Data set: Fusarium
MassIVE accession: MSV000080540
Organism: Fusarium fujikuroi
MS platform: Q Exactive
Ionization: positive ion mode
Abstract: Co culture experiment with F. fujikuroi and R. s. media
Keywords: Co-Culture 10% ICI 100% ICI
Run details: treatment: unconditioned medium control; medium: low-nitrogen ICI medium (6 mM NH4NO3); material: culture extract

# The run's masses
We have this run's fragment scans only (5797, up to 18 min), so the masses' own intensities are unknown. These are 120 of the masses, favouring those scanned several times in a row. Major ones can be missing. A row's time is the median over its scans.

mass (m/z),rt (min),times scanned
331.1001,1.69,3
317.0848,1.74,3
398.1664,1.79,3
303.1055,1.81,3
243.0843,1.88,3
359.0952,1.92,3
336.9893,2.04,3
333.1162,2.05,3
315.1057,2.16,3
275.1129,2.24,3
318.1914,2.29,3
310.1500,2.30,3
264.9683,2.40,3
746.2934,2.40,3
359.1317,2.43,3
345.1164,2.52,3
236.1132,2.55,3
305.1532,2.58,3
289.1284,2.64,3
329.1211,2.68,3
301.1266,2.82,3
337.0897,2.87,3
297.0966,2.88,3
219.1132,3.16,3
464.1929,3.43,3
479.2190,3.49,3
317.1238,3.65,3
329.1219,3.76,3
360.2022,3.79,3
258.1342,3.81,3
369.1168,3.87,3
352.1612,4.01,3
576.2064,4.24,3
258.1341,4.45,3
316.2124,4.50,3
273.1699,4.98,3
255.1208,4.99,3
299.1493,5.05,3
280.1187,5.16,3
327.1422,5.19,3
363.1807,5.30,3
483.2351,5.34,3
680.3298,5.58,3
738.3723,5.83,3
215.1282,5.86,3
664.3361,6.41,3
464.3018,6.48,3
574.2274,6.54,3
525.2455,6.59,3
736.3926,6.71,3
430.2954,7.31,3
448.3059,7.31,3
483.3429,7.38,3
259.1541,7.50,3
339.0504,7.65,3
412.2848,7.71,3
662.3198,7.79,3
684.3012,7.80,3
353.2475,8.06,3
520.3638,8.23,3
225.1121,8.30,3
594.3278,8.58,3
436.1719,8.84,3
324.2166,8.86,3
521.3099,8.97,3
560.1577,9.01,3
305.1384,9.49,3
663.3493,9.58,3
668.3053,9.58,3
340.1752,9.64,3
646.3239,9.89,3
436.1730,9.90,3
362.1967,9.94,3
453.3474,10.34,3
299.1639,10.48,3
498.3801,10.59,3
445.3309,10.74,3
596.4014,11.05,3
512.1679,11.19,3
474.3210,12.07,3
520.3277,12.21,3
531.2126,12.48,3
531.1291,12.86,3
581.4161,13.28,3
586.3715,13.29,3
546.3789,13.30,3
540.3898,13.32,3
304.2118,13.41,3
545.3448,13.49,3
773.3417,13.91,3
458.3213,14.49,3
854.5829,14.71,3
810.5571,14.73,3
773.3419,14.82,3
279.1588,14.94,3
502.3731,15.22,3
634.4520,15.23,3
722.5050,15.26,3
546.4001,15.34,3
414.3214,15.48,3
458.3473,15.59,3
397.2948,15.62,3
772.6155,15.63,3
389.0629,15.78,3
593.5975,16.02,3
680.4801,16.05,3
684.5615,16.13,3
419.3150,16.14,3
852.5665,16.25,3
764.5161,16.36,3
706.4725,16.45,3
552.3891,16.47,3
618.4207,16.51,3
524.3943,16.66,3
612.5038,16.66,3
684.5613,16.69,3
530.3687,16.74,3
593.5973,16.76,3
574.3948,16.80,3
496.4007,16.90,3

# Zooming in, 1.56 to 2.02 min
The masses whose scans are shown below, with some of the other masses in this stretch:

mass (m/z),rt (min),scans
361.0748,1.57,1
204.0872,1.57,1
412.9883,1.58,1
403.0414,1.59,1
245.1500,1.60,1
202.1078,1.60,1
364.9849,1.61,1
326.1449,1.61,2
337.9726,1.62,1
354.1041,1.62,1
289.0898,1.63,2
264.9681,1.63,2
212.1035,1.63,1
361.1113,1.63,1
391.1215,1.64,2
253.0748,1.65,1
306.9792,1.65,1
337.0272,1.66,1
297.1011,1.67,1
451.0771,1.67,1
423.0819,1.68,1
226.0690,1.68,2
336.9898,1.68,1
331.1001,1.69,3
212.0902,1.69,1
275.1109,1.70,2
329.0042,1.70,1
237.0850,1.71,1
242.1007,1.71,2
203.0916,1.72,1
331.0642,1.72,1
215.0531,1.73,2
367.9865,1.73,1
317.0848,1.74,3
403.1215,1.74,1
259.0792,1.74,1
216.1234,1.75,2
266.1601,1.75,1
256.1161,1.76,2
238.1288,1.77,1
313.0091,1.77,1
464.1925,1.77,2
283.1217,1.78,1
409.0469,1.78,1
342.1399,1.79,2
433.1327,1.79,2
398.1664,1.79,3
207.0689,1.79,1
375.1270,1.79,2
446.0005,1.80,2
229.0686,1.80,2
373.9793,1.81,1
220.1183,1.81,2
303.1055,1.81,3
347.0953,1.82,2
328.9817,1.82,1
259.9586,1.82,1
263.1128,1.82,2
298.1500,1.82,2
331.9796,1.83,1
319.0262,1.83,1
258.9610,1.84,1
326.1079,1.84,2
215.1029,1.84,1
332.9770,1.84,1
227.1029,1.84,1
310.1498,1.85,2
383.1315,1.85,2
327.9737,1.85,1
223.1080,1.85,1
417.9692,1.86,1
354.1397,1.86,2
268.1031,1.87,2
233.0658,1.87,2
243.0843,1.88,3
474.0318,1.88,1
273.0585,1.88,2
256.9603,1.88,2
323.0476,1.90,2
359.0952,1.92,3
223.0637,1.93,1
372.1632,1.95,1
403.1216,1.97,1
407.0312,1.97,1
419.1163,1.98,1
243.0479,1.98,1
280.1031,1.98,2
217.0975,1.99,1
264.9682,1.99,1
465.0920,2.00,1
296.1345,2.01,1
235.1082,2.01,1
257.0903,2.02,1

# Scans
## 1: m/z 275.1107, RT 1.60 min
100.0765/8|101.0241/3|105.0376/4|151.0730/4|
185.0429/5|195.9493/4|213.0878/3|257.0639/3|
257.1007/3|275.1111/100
Losses from the precursor: H2O to 257.1007. Low-mass fragments fit 100.0765 C5H10NO+.

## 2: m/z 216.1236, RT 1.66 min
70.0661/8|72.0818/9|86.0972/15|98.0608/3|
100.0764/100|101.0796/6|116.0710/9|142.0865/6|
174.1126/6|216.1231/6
Composition C10H18NO4+; not identified further.
Peak formulas, by exact mass: m/z 216.1231 C10H18NO4+ precursor | m/z 174.1126 C8H16NO3+ loss of C2H2O | m/z 142.0865 C7H12NO2+ loss of C3H6O2 | m/z 116.0710 C5H10NO2+ | m/z 100.0764 C5H10NO+ | m/z 86.0972 C5H12N+ | m/z 72.0818 C4H10N+ | m/z 70.0661 C4H8N+

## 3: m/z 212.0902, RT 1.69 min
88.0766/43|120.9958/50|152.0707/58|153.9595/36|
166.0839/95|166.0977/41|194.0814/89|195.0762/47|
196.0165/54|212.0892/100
Losses from the precursor: H2O to 194.0814, C2H4O2 to 152.0707. Low-mass fragments fit 166.0977 C8H12N3O+, 88.0766 C4H10NO+.

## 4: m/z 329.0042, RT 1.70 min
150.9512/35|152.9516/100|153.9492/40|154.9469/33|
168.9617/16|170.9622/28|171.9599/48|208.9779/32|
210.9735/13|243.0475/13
Likely inorganic or metal-containing ion.

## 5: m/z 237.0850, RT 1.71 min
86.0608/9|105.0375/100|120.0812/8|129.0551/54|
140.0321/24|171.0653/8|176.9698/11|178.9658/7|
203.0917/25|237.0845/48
Tentative composition C9H14N2NaO4+. This ion alone may not settle the call. Some main peaks are unassigned, so the spectrum may be mixed.

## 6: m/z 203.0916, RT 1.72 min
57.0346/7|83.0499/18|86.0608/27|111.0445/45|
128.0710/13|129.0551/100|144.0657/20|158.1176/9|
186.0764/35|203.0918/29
Composition C9H15O5+; not identified further. This ion alone may not settle the call.
Peak formulas, by exact mass: m/z 203.0918 C9H15O5+ precursor | m/z 129.0551 C6H9O3+ loss of C3H6O2 | m/z 111.0445 C6H7O2+ loss of C3H8O3 | m/z 83.0499 C5H7O+ | m/z 57.0346 C3H5O+

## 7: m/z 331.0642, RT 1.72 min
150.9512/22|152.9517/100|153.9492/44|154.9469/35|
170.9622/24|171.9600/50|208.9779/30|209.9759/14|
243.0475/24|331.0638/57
Tentative composition C11H16NaO10+. This ion alone may not settle the call. Some main peaks are unassigned, so the spectrum may be mixed.

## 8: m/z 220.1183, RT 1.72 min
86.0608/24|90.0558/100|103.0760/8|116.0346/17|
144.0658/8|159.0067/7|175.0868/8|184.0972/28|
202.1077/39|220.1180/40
Tentative: pantothenic acid (C9H17NO5, [M+H]+), CC(C)(CO)C(O)C(=O)NCCC(=O)O, or a close isomer. Belongs to Organic oxygen compounds / Organooxygen compounds.
Peak formulas, by exact mass: m/z 220.1180 C9H18NO5+ precursor | m/z 202.1077 C9H16NO4+ loss of H2O | m/z 184.0972 C9H14NO3+ loss of 2 H2O | m/z 116.0346 C4H6NO3+ | m/z 103.0760 C5H11O2+ | m/z 90.0558 C3H8NO2+

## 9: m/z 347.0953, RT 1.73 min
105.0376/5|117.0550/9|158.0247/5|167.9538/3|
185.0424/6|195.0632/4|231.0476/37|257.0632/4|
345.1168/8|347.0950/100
Likely formula C12H20O10 ([M+Na]+, ion C12H20NaO10+). This scan alone may not settle the call.
Peak formulas, by exact mass: m/z 347.0950 C12H20NaO10+ precursor | m/z 257.0632 C9H14NaO7+ loss of C3H6O3 | m/z 231.0476 C7H12NaO7+ | m/z 195.0632 C8H12NaO4+ | m/z 185.0424 C6H10NaO5+ | m/z 117.0550 C5H9O3+

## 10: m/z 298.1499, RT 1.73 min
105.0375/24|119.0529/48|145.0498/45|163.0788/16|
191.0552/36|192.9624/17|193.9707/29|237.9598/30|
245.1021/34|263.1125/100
Likely formula C11H20O8 ([M+NH4]+, ion C11H24NO8+). Some main peaks are unassigned, so the spectrum may be mixed.

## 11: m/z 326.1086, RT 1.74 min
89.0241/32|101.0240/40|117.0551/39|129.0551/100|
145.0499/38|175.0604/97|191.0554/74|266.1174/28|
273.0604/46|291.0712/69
Likely formula C11H16O10 ([M+NH4]+, ion C11H20NO10+).
Peak formulas, by exact mass: m/z 291.0712 C11H15O9+ loss of H2O + NH3 | m/z 273.0604 C11H13O8+ loss of 2 H2O + NH3 | m/z 191.0554 C7H11O6+ | m/z 175.0604 C7H11O5+ | m/z 145.0499 C6H9O4+ | m/z 129.0551 C6H9O3+ | m/z 117.0551 C5H9O3+ | m/z 101.0240 C4H5O3+ | m/z 89.0241 C3H5O3+

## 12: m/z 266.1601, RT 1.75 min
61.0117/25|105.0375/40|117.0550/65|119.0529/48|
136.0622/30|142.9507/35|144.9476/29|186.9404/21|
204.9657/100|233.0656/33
Low-mass fragments fit 117.0550 C5H9O3+.

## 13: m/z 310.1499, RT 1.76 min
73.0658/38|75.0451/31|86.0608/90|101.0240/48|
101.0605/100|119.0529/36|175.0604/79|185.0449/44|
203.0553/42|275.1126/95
Tentative composition C12H24NO8+.
Peak formulas, by exact mass: m/z 275.1126 C12H19O7+ loss of H2O + NH3 | m/z 175.0604 C7H11O5+ | m/z 101.0605 C5H9O2+ | m/z 101.0240 C4H5O3+ | m/z 75.0451 C3H7O2+ | m/z 73.0658 C4H9O+

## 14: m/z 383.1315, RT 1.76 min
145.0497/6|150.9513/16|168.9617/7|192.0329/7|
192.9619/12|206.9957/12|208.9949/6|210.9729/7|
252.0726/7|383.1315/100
No confident match or formula.

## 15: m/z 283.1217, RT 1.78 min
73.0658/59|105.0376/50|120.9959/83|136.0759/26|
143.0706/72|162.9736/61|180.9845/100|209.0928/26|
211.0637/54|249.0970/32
Low-mass fragments fit 73.0658 C4H9O+.

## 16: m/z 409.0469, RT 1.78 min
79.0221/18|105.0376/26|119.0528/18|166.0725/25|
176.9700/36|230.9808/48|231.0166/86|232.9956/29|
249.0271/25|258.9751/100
Ranked ion formulas (unconfirmed): C14H18ClN2O8S+, score 0.14.

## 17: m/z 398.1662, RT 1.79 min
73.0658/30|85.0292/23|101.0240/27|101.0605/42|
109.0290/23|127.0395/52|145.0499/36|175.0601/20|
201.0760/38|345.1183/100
Low-mass fragments fit 109.0290 C6H5O2+, 101.0605 C5H9O2+, 101.0240 C4H5O3+, 85.0292 C4H5O2+, 73.0658 C4H9O+.

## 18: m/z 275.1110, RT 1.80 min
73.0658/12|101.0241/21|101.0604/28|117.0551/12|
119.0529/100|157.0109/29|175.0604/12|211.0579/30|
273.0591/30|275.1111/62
Ranked ion formulas (unconfirmed): C16H19O2S+, score 0.08. Low-mass fragments fit 117.0551 C5H9O3+, 101.0604 C5H9O2+, 73.0658 C4H9O+.

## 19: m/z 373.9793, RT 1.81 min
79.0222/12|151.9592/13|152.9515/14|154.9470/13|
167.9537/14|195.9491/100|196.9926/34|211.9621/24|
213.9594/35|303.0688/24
Likely inorganic or metal-containing ion.

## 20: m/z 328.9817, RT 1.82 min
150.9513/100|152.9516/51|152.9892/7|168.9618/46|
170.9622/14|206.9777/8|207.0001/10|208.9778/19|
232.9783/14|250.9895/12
Likely inorganic or metal-containing ion.

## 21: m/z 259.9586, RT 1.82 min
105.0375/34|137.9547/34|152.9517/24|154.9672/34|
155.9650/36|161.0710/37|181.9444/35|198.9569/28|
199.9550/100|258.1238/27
Likely inorganic or metal-containing ion.

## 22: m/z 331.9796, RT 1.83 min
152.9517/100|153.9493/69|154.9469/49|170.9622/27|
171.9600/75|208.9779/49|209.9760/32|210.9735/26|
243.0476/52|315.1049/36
Likely inorganic or metal-containing ion.

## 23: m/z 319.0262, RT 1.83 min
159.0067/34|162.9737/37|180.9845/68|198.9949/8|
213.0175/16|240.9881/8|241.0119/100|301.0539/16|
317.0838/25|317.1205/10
Ranked ion formulas (unconfirmed): C9H12N4O5PS+, score 0.13.

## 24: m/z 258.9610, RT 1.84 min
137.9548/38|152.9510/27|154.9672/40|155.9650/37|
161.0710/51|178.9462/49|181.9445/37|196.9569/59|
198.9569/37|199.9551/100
Likely inorganic or metal-containing ion.

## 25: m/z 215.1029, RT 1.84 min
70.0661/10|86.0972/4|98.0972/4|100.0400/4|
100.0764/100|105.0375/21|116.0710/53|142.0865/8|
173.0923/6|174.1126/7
Likely formula C9H14N2O4 ([M+H]+, ion C9H15N2O4+). Likely class: Carboxylic acids and derivatives.
Peak formulas, by exact mass: m/z 173.0923 C7H13N2O3+ loss of C2H2O | m/z 142.0865 C7H12NO2+ loss of C2H3NO2 | m/z 116.0710 C5H10NO2+ loss of C4H5NO2 | m/z 100.0764 C5H10NO+ | m/z 100.0400 C4H6NO2+ | m/z 98.0972 C6H12N+ | m/z 70.0661 C4H8N+
Possible structures for C9H14N2O4 [M+H]+ (probability): 1-(2-acetamidoacetyl)pyrrolidine-2-carboxylic acid, CC(=O)NCC(=O)N1CCCC1C(=O)O (50%) | other (50%)

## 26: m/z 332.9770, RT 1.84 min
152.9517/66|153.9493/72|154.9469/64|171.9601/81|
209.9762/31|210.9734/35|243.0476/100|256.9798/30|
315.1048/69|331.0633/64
Likely inorganic or metal-containing ion.

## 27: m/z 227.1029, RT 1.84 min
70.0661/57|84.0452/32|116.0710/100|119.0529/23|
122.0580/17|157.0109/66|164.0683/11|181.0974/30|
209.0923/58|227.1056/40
Likely formula C10H14N2O4 ([M+H]+, ion C10H15N2O4+). Likely class: Carboxylic acids and derivatives.
Peak formulas, by exact mass: m/z 227.1056 C10H15N2O4+ precursor | m/z 209.0923 C10H13N2O3+ loss of H2O | m/z 181.0974 C9H13N2O2+ loss of CH2O2 | m/z 116.0710 C5H10NO2+ | m/z 84.0452 C4H6NO+ | m/z 70.0661 C4H8N+
Possible structures for C10H14N2O4 [M+H]+ (probability): PyroGlu-Pro, O=C1CCC(C(=O)N2CCCC2C(=O)O)N1 (22%) | other (78%)

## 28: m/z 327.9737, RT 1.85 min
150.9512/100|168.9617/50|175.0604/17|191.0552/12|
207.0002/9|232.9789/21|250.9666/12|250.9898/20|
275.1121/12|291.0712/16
Unknown.

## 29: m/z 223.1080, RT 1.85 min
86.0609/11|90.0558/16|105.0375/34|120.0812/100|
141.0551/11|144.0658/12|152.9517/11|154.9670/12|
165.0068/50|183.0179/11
Tentative composition C11H15N2O3+.
Peak formulas, by exact mass: m/z 144.0658 C6H10NO3+ loss of C5H5N | m/z 141.0551 C7H9O3+ loss of C4H6N2 | m/z 120.0812 C8H10N+ | m/z 90.0558 C3H8NO2+ | m/z 86.0609 C4H8NO+

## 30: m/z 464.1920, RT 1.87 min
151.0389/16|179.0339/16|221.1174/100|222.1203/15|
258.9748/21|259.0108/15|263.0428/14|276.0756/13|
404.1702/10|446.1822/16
Losses from the precursor: H2O to 446.1822.

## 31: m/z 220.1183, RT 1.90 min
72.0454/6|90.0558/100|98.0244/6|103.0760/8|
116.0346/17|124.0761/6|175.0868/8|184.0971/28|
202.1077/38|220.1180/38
C9H17NO5, seen as [M+H]+. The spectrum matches pantothenic acid, CC(C)(CO)C(O)C(=O)NCCC(=O)O (MSI level 2). A positional isomer or stereoisomer could give the same spectrum. (Organic oxygen compounds / Organooxygen compounds).
Peak formulas, by exact mass: m/z 220.1180 C9H18NO5+ precursor | m/z 202.1077 C9H16NO4+ loss of H2O | m/z 184.0971 C9H14NO3+ loss of 2 H2O | m/z 124.0761 C7H10NO+ | m/z 116.0346 C4H6NO3+ (piece *C(=O)NCCC(=O)O) | m/z 103.0760 C5H11O2+ (piece *C(O)C(C)(C)CO) | m/z 98.0244 C4H4NO2+ | m/z 90.0558 C3H8NO2+ | m/z 72.0454 C3H6NO+

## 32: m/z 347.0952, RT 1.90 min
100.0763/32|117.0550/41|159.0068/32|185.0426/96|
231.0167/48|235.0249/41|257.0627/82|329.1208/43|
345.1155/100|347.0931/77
Losses from the precursor: C6H10O5 to 185.0426. Low-mass fragments fit 117.0550 C5H9O3+, 100.0763 C5H10NO+.

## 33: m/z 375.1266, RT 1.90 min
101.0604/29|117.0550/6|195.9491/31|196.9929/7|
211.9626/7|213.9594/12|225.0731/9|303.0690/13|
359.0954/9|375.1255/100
Low-mass fragments fit 117.0550 C5H9O3+, 101.0604 C5H9O2+.

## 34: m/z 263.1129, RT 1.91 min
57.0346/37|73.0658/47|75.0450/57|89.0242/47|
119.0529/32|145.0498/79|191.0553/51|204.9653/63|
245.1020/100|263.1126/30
Elutes with scan 10, and the two masses fit one molecule, C11H20O8, as [M+NH4]+ there and [M+H-H2O]+ here. Going by this scan only: Low-mass fragments fit 89.0242 C3H5O3+, 75.0450 C3H7O2+, 73.0658 C4H9O+, 57.0346 C3H5O+.

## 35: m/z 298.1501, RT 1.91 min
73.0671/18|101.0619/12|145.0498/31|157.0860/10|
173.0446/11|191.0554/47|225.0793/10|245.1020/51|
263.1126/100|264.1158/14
Likely formula C11H20O8 ([M+NH4]+, ion C11H24NO8+). This scan alone may not settle the call.
Peak formulas, by exact mass: m/z 263.1126 C11H19O7+ loss of H2O + NH3 | m/z 245.1020 C11H17O6+ loss of 2 H2O + NH3 | m/z 157.0860 C8H13O3+ | m/z 145.0498 C6H9O4+

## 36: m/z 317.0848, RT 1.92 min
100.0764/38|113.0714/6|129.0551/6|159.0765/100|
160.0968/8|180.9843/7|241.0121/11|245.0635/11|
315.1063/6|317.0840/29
Low-mass fragments fit 159.0765 C6H11N2O3+, 113.0714 C5H9N2O+, 100.0764 C5H10NO+.

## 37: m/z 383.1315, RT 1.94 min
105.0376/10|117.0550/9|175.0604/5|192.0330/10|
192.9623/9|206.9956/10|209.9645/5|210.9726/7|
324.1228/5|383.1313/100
Tentative composition C16H24NaO9+. This ion alone may not settle the call.
Peak formulas, by exact mass: m/z 383.1313 C16H24NaO9+ precursor | m/z 324.1228 C16H20O7+• | m/z 175.0604 C7H11O5+ | m/z 117.0550 C5H9O3+

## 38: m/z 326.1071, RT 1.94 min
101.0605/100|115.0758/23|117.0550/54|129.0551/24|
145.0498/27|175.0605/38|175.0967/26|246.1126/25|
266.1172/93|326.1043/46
Likely formula C11H16O10 ([M+NH4]+, ion C11H20NO10+).
Peak formulas, by exact mass: m/z 175.0967 C8H15O4+ | m/z 175.0605 C7H11O5+ | m/z 145.0498 C6H9O4+ | m/z 129.0551 C6H9O3+ | m/z 117.0550 C5H9O3+ | m/z 115.0758 C6H11O2+ | m/z 101.0605 C5H9O2+

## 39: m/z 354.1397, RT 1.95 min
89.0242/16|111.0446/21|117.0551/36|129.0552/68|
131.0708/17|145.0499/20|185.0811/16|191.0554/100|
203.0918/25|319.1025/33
Likely formula C13H20O10 ([M+NH4]+, ion C13H24NO10+).
Peak formulas, by exact mass: m/z 319.1025 C13H19O9+ loss of H2O + NH3 | m/z 203.0918 C9H15O5+ | m/z 191.0554 C7H11O6+ | m/z 185.0811 C9H13O4+ | m/z 145.0499 C6H9O4+ | m/z 131.0708 C6H11O3+ | m/z 129.0552 C6H9O3+ | m/z 117.0551 C5H9O3+ | m/z 111.0446 C6H7O2+ | m/z 89.0242 C3H5O3+

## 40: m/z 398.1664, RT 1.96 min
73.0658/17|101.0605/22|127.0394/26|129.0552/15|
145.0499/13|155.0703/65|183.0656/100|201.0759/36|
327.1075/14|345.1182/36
Low-mass fragments fit 101.0605 C5H9O2+, 73.0658 C4H9O+.

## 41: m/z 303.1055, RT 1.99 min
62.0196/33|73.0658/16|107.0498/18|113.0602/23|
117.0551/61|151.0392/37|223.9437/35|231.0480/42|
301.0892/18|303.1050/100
This mass peaks at the same time as that of scan 10, and the two masses fit one molecule, C11H20O8, as [M+NH4]+ there and [M+Na]+ here. From this scan alone: Low-mass fragments fit 117.0551 C5H9O3+, 107.0498 C7H7O+, 73.0658 C4H9O+.

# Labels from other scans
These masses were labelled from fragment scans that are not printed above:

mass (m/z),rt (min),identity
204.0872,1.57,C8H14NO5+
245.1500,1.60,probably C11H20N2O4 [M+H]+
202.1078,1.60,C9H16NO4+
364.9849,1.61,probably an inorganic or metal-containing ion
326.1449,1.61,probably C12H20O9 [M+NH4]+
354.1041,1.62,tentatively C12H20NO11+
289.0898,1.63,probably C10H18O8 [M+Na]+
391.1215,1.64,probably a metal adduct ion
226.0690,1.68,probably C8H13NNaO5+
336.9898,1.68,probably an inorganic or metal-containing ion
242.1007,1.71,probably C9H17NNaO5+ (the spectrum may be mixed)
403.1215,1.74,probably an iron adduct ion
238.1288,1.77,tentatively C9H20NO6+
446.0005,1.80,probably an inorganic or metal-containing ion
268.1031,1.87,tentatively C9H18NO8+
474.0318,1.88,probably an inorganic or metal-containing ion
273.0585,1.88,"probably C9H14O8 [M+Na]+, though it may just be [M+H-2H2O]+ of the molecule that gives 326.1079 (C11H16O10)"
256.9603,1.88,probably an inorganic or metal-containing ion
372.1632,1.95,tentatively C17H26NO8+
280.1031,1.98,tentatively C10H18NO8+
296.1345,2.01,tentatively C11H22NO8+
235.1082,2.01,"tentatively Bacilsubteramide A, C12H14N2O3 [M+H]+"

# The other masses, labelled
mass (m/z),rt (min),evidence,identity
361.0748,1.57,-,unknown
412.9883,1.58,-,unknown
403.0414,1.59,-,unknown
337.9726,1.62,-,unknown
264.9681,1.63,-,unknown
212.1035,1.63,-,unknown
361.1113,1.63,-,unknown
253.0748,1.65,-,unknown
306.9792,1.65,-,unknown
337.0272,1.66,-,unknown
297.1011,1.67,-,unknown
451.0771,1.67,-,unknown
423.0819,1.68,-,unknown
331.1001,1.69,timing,probably [M+Na]+ of the molecule that gives 326.1449 (C12H20O9)
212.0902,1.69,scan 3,unknown
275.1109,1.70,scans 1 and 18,unknown
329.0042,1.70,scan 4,probably an inorganic or metal-containing ion
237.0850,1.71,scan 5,tentatively C9H14N2NaO4+ (the spectrum may be mixed)
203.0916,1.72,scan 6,probably C9H15O5+
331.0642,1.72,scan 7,tentatively C11H16NaO10+ (the spectrum may be mixed)
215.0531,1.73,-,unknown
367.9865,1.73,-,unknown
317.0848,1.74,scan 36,unknown
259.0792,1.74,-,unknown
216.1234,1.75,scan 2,C10H18NO4+
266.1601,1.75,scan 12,unknown
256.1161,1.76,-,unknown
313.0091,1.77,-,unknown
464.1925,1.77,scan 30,unknown
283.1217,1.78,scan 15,unknown
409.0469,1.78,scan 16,unknown
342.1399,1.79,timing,probably [M+NH4]+ of the molecule that gives 347.0953 (C12H20O10)
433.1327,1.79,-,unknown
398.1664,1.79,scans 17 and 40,unknown
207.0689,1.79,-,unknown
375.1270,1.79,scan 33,unknown
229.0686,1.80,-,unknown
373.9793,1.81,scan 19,probably an inorganic or metal-containing ion
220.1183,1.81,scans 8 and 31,"putatively pantothenic acid, C9H17NO5 [M+H]+"
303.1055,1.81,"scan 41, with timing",probably [M+Na]+ of the molecule that gives 298.1500 (C11H20O8)
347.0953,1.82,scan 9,probably C12H20O10 [M+Na]+
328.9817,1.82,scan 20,probably an inorganic or metal-containing ion
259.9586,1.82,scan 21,probably an inorganic or metal-containing ion
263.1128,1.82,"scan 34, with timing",probably [M+H-H2O]+ of the molecule that gives 298.1500 (C11H20O8)
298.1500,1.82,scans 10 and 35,probably C11H20O8 [M+NH4]+ (the spectrum may be mixed)
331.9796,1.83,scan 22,probably an inorganic or metal-containing ion
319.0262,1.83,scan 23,unknown
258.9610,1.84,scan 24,probably an inorganic or metal-containing ion
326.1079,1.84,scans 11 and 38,probably C11H16O10 [M+NH4]+
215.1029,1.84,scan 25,probably C9H14N2O4 [M+H]+
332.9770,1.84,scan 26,probably an inorganic or metal-containing ion
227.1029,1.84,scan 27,probably C10H14N2O4 [M+H]+
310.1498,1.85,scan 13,tentatively C12H24NO8+
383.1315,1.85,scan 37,tentatively C16H24NaO9+
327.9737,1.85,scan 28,unknown
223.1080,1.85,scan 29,tentatively C11H15N2O3+
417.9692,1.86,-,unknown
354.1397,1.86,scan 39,probably C13H20O10 [M+NH4]+
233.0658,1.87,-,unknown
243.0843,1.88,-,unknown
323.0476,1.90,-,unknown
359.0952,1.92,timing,probably [M+Na]+ of the molecule that gives 354.1397 (C13H20O10)
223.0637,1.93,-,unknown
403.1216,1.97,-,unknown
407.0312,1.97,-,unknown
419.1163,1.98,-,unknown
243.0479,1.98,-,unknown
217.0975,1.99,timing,probably [M+H-H2O]+ of the molecule that gives 235.1082 (tentatively Bacilsubteramide A)
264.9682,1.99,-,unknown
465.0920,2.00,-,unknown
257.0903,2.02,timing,probably [M+Na]+ of the molecule that gives 235.1082 (tentatively Bacilsubteramide A)

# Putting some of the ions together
- At 1.61 min, 2 masses probably come from one molecule, C12H20O9: 326.1449 [M+NH4]+ and 331.1001 [M+Na]+.
- At 1.82 min, 2 masses probably come from one molecule, C12H20O10: 347.0953 [M+Na]+ and 342.1399 [M+NH4]+.
- At 1.82 min, 3 masses probably come from one molecule, C11H20O8: 298.1500 [M+NH4]+, 303.1055 [M+Na]+ and 263.1128 [M+H-H2O]+.
- At 1.86 min, 2 masses probably come from one molecule, C13H20O10: 354.1397 [M+NH4]+ and 359.0952 [M+Na]+.
- At 2.01 min, 3 masses probably come from one molecule, tentatively Bacilsubteramide A (C12H14N2O3): 235.1082 [M+H]+, 257.0903 [M+Na]+ and 217.0975 [M+H-H2O]+.